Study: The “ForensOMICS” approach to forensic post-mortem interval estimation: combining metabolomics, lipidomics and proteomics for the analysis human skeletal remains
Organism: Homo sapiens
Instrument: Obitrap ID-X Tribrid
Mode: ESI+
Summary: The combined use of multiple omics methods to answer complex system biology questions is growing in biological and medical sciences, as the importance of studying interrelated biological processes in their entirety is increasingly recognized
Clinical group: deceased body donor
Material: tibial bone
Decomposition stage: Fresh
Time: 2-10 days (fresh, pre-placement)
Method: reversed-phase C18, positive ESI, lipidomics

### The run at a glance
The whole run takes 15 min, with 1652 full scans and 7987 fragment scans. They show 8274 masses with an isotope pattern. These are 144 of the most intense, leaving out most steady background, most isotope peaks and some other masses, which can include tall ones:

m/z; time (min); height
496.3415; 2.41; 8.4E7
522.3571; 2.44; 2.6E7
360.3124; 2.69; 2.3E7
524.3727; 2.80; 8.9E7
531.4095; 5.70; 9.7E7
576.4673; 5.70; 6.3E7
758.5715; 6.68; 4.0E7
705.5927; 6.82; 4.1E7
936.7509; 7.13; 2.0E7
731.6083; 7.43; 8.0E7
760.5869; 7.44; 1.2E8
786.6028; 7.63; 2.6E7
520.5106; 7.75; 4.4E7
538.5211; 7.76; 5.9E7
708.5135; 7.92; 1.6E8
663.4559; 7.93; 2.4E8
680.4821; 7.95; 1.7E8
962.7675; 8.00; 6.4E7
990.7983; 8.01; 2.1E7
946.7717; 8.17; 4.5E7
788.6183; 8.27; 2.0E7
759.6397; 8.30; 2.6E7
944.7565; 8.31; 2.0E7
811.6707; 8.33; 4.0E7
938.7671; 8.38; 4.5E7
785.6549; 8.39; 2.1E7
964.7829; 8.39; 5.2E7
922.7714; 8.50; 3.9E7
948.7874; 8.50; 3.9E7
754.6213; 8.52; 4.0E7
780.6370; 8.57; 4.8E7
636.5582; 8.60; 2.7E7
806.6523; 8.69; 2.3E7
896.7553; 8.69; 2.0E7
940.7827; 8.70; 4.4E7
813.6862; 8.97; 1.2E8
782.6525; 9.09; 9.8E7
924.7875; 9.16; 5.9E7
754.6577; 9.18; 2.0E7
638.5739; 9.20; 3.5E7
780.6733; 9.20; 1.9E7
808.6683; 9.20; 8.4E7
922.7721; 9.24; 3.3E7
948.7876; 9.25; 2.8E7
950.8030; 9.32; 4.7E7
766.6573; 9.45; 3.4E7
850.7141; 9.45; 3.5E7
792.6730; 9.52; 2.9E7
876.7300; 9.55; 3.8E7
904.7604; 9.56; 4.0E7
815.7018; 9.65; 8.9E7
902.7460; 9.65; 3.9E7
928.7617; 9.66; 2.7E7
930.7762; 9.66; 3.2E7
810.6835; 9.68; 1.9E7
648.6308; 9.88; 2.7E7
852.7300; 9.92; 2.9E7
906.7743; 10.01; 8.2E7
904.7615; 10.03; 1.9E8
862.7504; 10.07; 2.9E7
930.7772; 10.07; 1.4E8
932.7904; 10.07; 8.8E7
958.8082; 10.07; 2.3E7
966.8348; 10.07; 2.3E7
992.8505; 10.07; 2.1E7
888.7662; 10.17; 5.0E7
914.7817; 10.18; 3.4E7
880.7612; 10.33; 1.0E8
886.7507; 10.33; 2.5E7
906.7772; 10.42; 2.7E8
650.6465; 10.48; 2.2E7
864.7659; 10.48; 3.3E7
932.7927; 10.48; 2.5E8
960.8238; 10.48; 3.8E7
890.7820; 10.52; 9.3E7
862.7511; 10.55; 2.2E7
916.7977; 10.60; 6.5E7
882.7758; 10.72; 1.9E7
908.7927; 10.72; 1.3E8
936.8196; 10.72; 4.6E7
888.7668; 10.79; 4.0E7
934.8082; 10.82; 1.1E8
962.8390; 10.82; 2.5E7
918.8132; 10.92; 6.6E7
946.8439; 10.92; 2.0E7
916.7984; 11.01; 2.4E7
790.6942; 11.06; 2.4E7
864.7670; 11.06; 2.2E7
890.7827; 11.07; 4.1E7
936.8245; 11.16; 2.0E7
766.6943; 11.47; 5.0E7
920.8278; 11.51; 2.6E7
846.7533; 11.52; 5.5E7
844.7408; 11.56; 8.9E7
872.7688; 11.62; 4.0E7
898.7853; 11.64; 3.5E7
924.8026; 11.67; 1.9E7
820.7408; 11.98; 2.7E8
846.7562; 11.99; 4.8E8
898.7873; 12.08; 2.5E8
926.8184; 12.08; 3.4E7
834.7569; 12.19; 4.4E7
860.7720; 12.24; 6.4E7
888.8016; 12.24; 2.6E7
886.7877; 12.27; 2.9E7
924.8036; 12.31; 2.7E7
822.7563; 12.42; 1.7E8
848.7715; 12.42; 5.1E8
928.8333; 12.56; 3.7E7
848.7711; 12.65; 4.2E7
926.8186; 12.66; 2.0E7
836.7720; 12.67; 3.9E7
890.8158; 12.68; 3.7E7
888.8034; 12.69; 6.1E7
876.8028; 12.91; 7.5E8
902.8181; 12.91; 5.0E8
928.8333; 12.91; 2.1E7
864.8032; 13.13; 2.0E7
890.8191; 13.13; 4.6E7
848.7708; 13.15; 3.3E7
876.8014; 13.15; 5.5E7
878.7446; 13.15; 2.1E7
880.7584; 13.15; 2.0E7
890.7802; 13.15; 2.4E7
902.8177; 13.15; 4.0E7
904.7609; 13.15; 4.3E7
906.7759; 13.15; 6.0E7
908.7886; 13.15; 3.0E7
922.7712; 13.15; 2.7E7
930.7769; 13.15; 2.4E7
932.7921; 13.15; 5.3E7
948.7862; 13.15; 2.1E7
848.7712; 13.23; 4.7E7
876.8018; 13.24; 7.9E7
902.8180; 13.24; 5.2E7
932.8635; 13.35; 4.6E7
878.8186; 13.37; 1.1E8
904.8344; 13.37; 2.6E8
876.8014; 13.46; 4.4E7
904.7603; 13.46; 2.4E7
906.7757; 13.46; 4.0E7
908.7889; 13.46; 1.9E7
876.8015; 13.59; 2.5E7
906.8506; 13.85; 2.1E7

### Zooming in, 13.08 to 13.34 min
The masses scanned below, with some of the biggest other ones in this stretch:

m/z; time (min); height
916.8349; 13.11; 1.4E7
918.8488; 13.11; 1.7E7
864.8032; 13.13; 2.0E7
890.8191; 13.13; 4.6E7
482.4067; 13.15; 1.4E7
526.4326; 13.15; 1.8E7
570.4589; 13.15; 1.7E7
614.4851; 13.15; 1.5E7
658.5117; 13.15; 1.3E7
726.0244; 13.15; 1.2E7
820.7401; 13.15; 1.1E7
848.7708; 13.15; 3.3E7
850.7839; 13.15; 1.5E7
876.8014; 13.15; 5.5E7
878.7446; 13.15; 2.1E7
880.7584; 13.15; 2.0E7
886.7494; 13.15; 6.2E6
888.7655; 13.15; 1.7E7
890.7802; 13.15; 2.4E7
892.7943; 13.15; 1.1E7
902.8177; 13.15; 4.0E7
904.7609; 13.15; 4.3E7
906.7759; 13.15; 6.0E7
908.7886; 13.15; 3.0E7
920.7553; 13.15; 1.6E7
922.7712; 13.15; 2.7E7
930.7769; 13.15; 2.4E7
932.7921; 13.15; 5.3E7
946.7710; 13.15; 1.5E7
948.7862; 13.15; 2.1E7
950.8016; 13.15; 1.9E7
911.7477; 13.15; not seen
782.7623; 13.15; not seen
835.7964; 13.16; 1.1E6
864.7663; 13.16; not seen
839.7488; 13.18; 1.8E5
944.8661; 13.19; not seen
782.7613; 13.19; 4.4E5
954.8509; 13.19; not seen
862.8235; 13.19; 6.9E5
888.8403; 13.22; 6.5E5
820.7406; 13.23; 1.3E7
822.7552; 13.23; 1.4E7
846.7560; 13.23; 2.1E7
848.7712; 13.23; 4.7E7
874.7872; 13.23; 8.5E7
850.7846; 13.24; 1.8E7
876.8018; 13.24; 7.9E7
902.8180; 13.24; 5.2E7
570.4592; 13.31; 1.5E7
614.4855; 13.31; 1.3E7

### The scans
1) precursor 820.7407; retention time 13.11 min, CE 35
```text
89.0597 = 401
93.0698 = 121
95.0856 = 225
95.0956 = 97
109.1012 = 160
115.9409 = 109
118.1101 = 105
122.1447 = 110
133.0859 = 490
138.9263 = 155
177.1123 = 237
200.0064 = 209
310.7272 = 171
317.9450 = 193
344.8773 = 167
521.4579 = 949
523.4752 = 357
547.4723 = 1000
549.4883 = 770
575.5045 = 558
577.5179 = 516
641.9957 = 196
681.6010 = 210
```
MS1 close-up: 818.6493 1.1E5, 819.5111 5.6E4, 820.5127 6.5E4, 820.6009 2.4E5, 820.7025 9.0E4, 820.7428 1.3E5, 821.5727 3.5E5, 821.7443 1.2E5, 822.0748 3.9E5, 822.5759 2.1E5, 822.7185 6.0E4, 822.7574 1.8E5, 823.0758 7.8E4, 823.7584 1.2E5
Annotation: Ion formula probably C51H98NO6+. The spectrum may be mixed.
Fragment ions: 93.0698 C7H9+; 95.0856 C7H11+; 109.1012 C8H13+; 521.4579 C33H61O4+; 547.4723 C35H63O4+; 549.4883 C35H65O4+; 575.5045 C37H67O4+; 577.5179 C37H69O4+; 681.6010 C42H81O6+

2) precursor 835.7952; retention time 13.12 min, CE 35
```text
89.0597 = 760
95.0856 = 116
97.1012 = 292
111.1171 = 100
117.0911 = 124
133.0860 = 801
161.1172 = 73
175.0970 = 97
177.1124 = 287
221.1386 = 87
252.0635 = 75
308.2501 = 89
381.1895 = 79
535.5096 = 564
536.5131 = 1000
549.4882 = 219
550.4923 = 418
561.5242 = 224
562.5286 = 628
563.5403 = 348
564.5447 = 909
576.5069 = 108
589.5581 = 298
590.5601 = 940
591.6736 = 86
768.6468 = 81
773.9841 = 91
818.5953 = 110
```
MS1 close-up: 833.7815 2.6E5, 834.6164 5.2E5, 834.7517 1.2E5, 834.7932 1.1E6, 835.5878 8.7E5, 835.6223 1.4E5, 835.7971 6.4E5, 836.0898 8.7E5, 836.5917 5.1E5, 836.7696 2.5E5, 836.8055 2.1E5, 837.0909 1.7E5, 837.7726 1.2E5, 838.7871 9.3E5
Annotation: Ion formula probably C53H104NO5+. The selected precursor is its M+1 isotope peak. The spectrum may be mixed.

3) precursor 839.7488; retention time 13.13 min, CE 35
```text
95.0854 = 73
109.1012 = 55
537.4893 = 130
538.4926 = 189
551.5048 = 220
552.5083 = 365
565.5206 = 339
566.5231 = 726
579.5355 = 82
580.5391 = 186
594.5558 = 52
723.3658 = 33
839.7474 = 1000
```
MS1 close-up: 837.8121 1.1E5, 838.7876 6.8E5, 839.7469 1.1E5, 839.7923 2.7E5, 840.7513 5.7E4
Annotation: Ion formula C53H100NaO5+; adduct and structure open. Another ion of the same compound would help confirm this. The spectrum may be mixed.

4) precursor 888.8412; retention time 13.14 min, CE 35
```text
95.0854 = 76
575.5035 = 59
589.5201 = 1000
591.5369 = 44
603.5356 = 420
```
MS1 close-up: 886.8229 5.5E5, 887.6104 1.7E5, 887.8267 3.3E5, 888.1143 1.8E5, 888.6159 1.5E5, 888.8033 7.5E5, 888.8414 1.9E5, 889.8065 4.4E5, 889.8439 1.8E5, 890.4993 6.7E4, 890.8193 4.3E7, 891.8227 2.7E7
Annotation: Ion formula probably C57H110NO5+. The spectrum may be mixed.
Fragment ions: 95.0854 C7H11+; 575.5035 C37H67O4+; 589.5201 C38H69O4+; 591.5369 C38H71O4+; 603.5356 C39H71O4+

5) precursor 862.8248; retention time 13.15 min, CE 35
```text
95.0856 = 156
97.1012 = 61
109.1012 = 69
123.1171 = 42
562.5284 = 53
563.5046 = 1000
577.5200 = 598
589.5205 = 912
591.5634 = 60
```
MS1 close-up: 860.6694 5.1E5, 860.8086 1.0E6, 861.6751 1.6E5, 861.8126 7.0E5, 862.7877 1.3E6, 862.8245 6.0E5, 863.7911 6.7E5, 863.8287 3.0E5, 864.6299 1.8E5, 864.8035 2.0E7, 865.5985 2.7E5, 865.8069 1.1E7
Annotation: Ion formula probably C55H108NO5+. The spectrum may be mixed.
Fragment ions: 95.0856 C7H11+; 97.1012 C7H13+; 109.1012 C8H13+; 123.1171 C9H15+; 563.5046 C36H67O4+; 577.5200 C37H69O4+

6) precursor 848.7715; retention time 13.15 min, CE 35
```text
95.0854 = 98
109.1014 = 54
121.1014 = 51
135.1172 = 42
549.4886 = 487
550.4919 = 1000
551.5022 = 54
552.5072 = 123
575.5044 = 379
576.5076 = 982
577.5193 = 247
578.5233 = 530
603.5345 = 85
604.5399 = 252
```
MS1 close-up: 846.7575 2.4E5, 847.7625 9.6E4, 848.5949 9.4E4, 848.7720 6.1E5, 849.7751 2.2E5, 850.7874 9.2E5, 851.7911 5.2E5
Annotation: [M+NH4]+ of TG 50:2, C53H98O6 (rule-based lipid annotation). Only the total of carbons and double bonds is known.
Fragment ions: 95.0854 C7H11+; 109.1014 C8H13+; 549.4886 C35H65O4+; 551.5022 C35H67O4+; 575.5044 C37H67O4+; 577.5193 C37H69O4+; 603.5345 C39H71O4+

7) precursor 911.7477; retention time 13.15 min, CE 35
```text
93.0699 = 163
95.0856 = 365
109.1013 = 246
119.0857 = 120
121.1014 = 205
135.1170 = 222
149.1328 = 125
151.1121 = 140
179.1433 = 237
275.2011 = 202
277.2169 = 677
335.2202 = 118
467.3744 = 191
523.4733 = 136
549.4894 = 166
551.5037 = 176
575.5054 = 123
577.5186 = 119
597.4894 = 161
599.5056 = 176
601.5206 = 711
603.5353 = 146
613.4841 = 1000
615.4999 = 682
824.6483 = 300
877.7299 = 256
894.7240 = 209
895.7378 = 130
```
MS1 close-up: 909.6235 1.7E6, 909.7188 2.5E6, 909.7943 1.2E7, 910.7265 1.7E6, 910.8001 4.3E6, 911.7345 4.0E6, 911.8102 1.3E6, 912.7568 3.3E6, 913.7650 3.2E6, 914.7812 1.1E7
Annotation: Ion formula C56H104KO6+; adduct and structure open. Class: Glycerolipids. Another ion of the same compound would help confirm this.
Fragment ions: 93.0699 C7H9+; 95.0856 C7H11+; 109.1013 C8H13+; 119.0857 C9H11+; 149.1328 C11H17+; 151.1121 C10H15O+; 179.1433 C12H19O+; 275.2011 C18H27O2+; 277.2169 C18H29O2+; 467.3744 C28H51O5+; 523.4733 C33H63O4+; 549.4894 C35H65O4+; 551.5037 C35H67O4+; 575.5054 C37H67O4+; 577.5186 C37H69O4+; 599.5056 C39H67O4+; 601.5206 C39H69O4+; 603.5353 C39H71O4+; 615.4999 C39H67O5+

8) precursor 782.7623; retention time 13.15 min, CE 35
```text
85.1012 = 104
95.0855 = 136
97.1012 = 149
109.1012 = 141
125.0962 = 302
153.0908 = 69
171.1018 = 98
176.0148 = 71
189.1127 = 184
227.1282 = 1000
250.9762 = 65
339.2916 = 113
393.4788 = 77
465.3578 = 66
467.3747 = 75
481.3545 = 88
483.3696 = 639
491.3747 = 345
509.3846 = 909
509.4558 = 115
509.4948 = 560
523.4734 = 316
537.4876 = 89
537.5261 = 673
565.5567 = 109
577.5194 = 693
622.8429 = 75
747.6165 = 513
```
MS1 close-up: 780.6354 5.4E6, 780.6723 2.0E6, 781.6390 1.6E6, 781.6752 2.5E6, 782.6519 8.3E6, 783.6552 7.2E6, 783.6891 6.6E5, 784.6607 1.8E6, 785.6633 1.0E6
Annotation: C49H100NO5+; most likely C49H96O5 as [M+NH4]+. No structure assigned. Much of the strong signal is not assigned to this ion.

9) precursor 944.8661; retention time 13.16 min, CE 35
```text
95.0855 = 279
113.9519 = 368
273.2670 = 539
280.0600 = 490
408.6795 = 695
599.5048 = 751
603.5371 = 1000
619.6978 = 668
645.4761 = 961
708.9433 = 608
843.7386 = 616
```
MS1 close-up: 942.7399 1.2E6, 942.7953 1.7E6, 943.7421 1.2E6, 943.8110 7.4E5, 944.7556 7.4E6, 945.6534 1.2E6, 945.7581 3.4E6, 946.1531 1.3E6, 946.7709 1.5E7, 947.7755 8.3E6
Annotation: Ion formula C60H114NO6+; adduct and structure open.

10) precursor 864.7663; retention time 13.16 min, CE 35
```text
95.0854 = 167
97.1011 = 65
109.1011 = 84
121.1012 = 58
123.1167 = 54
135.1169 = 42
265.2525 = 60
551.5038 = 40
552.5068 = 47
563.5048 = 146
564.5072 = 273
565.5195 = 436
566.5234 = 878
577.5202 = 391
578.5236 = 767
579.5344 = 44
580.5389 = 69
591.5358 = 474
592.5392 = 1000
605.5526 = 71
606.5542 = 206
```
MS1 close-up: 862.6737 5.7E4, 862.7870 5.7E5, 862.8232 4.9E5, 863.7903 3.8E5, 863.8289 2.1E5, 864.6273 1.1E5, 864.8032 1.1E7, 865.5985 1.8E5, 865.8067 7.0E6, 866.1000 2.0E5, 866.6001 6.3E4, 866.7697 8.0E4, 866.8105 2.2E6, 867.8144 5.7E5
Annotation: Ion formula probably C53H102NO7+. This scan alone may not settle the call.

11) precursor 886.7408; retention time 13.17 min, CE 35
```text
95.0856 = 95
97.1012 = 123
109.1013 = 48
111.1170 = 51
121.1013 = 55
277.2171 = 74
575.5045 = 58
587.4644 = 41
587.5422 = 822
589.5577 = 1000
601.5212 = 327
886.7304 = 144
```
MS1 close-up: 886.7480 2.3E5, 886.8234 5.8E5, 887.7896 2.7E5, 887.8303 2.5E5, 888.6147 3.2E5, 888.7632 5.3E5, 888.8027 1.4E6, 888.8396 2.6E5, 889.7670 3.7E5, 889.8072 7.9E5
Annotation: Low-mass fragments fit 111.1170 C8H15+, 97.1012 C7H13+, 95.0856 C7H11+. The spectrum may be mixed.

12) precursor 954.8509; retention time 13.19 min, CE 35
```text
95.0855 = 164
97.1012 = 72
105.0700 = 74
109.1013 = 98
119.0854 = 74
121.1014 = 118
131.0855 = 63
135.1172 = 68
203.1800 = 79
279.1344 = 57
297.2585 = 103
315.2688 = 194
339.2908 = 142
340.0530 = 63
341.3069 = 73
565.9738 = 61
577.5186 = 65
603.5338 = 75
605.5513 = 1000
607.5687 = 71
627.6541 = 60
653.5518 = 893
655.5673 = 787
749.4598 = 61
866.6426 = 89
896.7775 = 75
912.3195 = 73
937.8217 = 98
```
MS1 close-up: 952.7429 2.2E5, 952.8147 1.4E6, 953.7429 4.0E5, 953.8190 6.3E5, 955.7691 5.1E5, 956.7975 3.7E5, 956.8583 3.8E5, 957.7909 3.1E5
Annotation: Lipid: TG 58:5 (C61H108O6, [M+NH4]+).
Fragment ions: 95.0855 C7H11+; 97.1012 C7H13+; 105.0700 C8H9+; 109.1013 C8H13+; 119.0854 C9H11+; 131.0855 C10H11+; 203.1800 C15H23+; 297.2585 C22H33+; 315.2688 C22H35O+; 339.2908 C21H39O3+; 577.5186 C37H69O4+; 603.5338 C39H71O4+; 605.5513 C39H73O4+; 653.5518 C43H73O4+; 655.5673 C43H75O4+; 937.8217 C61H109O6+ loss of NH3

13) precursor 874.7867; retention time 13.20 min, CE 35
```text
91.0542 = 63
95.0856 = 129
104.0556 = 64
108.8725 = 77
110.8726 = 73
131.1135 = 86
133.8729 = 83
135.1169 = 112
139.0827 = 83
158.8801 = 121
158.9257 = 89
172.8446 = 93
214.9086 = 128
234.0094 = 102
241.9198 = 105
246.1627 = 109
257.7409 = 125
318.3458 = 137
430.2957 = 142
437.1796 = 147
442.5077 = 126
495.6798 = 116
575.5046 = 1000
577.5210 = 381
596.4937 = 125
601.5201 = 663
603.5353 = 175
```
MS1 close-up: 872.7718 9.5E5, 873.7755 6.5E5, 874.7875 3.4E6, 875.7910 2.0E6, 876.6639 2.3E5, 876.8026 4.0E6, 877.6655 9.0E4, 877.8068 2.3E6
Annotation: [M+NH4]+ of TG 52:3, C55H100O6 (rule-based lipid annotation).
Fragment ions: 91.0542 C7H7+; 95.0856 C7H11+; 246.1627 C16H22O2+•; 430.2957 C26H40NO4+; 575.5046 C37H67O4+; 577.5210 C37H69O4+; 601.5201 C39H69O4+; 603.5353 C39H71O4+

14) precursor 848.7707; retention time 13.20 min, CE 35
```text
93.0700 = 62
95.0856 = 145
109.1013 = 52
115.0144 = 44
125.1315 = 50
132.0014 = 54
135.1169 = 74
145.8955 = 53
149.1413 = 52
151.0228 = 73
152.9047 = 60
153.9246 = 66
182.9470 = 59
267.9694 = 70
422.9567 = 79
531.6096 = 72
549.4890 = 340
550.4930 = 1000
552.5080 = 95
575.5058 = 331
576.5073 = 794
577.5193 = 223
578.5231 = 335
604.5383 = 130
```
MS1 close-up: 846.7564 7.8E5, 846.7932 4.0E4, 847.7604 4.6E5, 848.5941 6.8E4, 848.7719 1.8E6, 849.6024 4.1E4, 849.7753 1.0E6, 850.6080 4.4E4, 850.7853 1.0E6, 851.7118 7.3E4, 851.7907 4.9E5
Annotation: triacylglycerol; TG 50:2; C53H98O6; [M+NH4]+.
Fragment ions: 93.0700 C7H9+; 95.0856 C7H11+; 109.1013 C8H13+; 151.0228 C4H7O6+; 549.4890 C35H65O4+; 575.5058 C37H67O4+; 577.5193 C37H69O4+

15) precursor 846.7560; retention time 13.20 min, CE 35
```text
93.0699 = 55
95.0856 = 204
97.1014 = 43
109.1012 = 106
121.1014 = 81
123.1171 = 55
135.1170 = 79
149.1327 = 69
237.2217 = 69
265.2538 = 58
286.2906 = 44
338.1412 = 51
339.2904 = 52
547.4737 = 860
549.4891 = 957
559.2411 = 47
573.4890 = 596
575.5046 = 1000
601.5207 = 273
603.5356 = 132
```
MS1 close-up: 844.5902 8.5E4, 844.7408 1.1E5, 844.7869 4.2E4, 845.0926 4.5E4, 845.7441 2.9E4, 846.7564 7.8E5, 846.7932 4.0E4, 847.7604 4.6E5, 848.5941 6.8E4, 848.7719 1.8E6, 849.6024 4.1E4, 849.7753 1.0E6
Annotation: triacylglycerol; TG 50:3; C53H96O6; [M+NH4]+.
Fragment ions: 93.0699 C7H9+; 95.0856 C7H11+; 97.1014 C7H13+; 109.1012 C8H13+; 123.1171 C9H15+; 149.1327 C11H17+; 237.2217 C16H29O+; 265.2538 C18H33O+; 339.2904 C21H39O3+; 547.4737 C35H63O4+; 549.4891 C35H65O4+; 573.4890 C37H65O4+; 575.5046 C37H67O4+; 601.5207 C39H69O4+; 603.5356 C39H71O4+

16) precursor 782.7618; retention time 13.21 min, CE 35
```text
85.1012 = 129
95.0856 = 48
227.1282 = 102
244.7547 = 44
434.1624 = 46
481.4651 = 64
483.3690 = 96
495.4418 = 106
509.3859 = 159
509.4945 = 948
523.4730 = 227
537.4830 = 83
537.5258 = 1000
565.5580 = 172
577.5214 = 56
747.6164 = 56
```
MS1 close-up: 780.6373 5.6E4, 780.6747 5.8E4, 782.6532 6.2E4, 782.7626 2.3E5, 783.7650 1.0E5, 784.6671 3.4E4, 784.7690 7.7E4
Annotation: C49H100NO5+; most likely C49H96O5 as [M+NH4]+. No structure assigned. Class: Glycerolipids.
Fragment ions: 85.1012 C6H13+; 95.0856 C7H11+; 227.1282 C12H19O4+; 509.4945 C33H65O3+; 537.5258 C35H69O3+; 565.5580 C37H73O3+

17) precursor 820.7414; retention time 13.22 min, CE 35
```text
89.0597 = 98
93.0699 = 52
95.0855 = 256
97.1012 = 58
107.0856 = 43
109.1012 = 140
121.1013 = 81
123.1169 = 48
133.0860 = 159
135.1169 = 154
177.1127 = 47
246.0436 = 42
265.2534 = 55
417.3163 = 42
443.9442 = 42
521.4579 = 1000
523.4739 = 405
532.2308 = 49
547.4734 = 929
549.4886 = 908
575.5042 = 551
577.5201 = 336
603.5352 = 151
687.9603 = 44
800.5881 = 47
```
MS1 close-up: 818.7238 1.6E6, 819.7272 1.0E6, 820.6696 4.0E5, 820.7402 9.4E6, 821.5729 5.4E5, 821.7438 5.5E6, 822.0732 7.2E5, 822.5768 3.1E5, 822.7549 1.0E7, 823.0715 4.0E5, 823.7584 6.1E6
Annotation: Lipid: TG 48:2 (C51H94O6, [M+NH4]+). Only the total of carbons and double bonds is known.
Fragment ions: 93.0699 C7H9+; 95.0855 C7H11+; 97.1012 C7H13+; 107.0856 C8H11+; 109.1012 C8H13+; 123.1169 C9H15+; 265.2534 C18H33O+; 417.3163 C30H41O+; 521.4579 C33H61O4+; 523.4739 C33H63O4+; 547.4734 C35H63O4+; 549.4886 C35H65O4+; 575.5042 C37H67O4+; 577.5201 C37H69O4+; 603.5352 C39H71O4+

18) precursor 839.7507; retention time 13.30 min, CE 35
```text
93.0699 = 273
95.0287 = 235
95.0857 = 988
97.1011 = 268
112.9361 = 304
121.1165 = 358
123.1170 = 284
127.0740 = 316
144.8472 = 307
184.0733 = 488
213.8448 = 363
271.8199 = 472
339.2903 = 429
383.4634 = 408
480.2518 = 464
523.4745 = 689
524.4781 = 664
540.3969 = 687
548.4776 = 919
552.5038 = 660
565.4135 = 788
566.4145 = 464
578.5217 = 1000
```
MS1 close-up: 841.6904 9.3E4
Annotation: Low-mass fragments fit 123.1170 C9H15+, 97.1011 C7H13+, 95.0857 C7H11+, 93.0699 C7H9+.

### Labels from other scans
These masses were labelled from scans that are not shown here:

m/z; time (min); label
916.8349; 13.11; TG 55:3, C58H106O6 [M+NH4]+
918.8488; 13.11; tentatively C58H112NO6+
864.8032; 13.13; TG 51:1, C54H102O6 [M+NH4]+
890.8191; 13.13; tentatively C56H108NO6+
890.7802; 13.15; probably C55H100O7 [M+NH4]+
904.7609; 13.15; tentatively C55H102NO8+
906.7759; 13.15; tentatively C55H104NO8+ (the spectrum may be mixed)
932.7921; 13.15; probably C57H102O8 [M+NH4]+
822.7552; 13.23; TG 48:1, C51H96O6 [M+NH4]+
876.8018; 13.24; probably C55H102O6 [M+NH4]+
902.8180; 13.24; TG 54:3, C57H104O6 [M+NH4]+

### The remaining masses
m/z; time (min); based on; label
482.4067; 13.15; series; probably an ethoxylated polymer, in a series with steps of C2H4O
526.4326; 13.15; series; probably an ethoxylated polymer, in a series with steps of C2H4O
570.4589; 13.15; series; probably an ethoxylated polymer, in a series with steps of C2H4O
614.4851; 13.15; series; probably an ethoxylated polymer, in a series with steps of C2H4O
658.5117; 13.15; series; probably an ethoxylated polymer, in a series with steps of C2H4O
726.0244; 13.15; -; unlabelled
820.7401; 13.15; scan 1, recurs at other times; tentatively C51H98NO6+ (the spectrum may be mixed) (perhaps background, or a peak's tail)
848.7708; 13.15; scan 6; TG 50:2, C53H98O6 [M+NH4]+
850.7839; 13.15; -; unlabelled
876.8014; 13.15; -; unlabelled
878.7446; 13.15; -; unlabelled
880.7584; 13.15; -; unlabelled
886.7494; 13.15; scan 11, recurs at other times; unlabelled (perhaps background, or a peak's tail)
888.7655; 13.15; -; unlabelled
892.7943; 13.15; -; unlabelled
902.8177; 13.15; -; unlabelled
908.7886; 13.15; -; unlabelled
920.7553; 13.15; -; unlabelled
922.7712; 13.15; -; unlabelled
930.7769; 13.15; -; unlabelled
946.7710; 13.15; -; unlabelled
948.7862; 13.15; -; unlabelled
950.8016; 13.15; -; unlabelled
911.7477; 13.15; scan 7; probably C56H104KO6+ (not in the survey scan, so doubtful)
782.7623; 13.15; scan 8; probably C49H96O5 [M+NH4]+ (the spectrum may be mixed) (not in the survey scan, so doubtful)
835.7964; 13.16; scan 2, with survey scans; probably an isotope peak of 834.7933
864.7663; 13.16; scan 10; tentatively C53H102NO7+ (not in the survey scan, so doubtful)
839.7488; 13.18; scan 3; probably C53H100NaO5+ (the spectrum may be mixed)
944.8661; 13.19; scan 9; probably C60H114NO6+ (not in the survey scan, so doubtful)
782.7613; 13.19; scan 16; probably C49H96O5 [M+NH4]+
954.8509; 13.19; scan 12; TG 58:5, C61H108O6 [M+NH4]+ (not in the survey scan, so doubtful)
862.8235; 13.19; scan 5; tentatively C55H108NO5+ (the spectrum may be mixed)
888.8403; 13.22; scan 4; tentatively C57H110NO5+ (the spectrum may be mixed)
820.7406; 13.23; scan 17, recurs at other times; TG 48:2, C51H94O6 [M+NH4]+ (perhaps background, or a peak's tail)
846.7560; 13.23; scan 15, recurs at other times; TG 50:3, C53H96O6 [M+NH4]+ (perhaps background, or a peak's tail)
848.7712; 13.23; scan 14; TG 50:2, C53H98O6 [M+NH4]+
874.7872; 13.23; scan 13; TG 52:3, C55H100O6 [M+NH4]+
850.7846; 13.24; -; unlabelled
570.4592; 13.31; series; probably an ethoxylated polymer, in a series with steps of C2H4O
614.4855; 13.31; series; probably an ethoxylated polymer, in a series with steps of C2H4O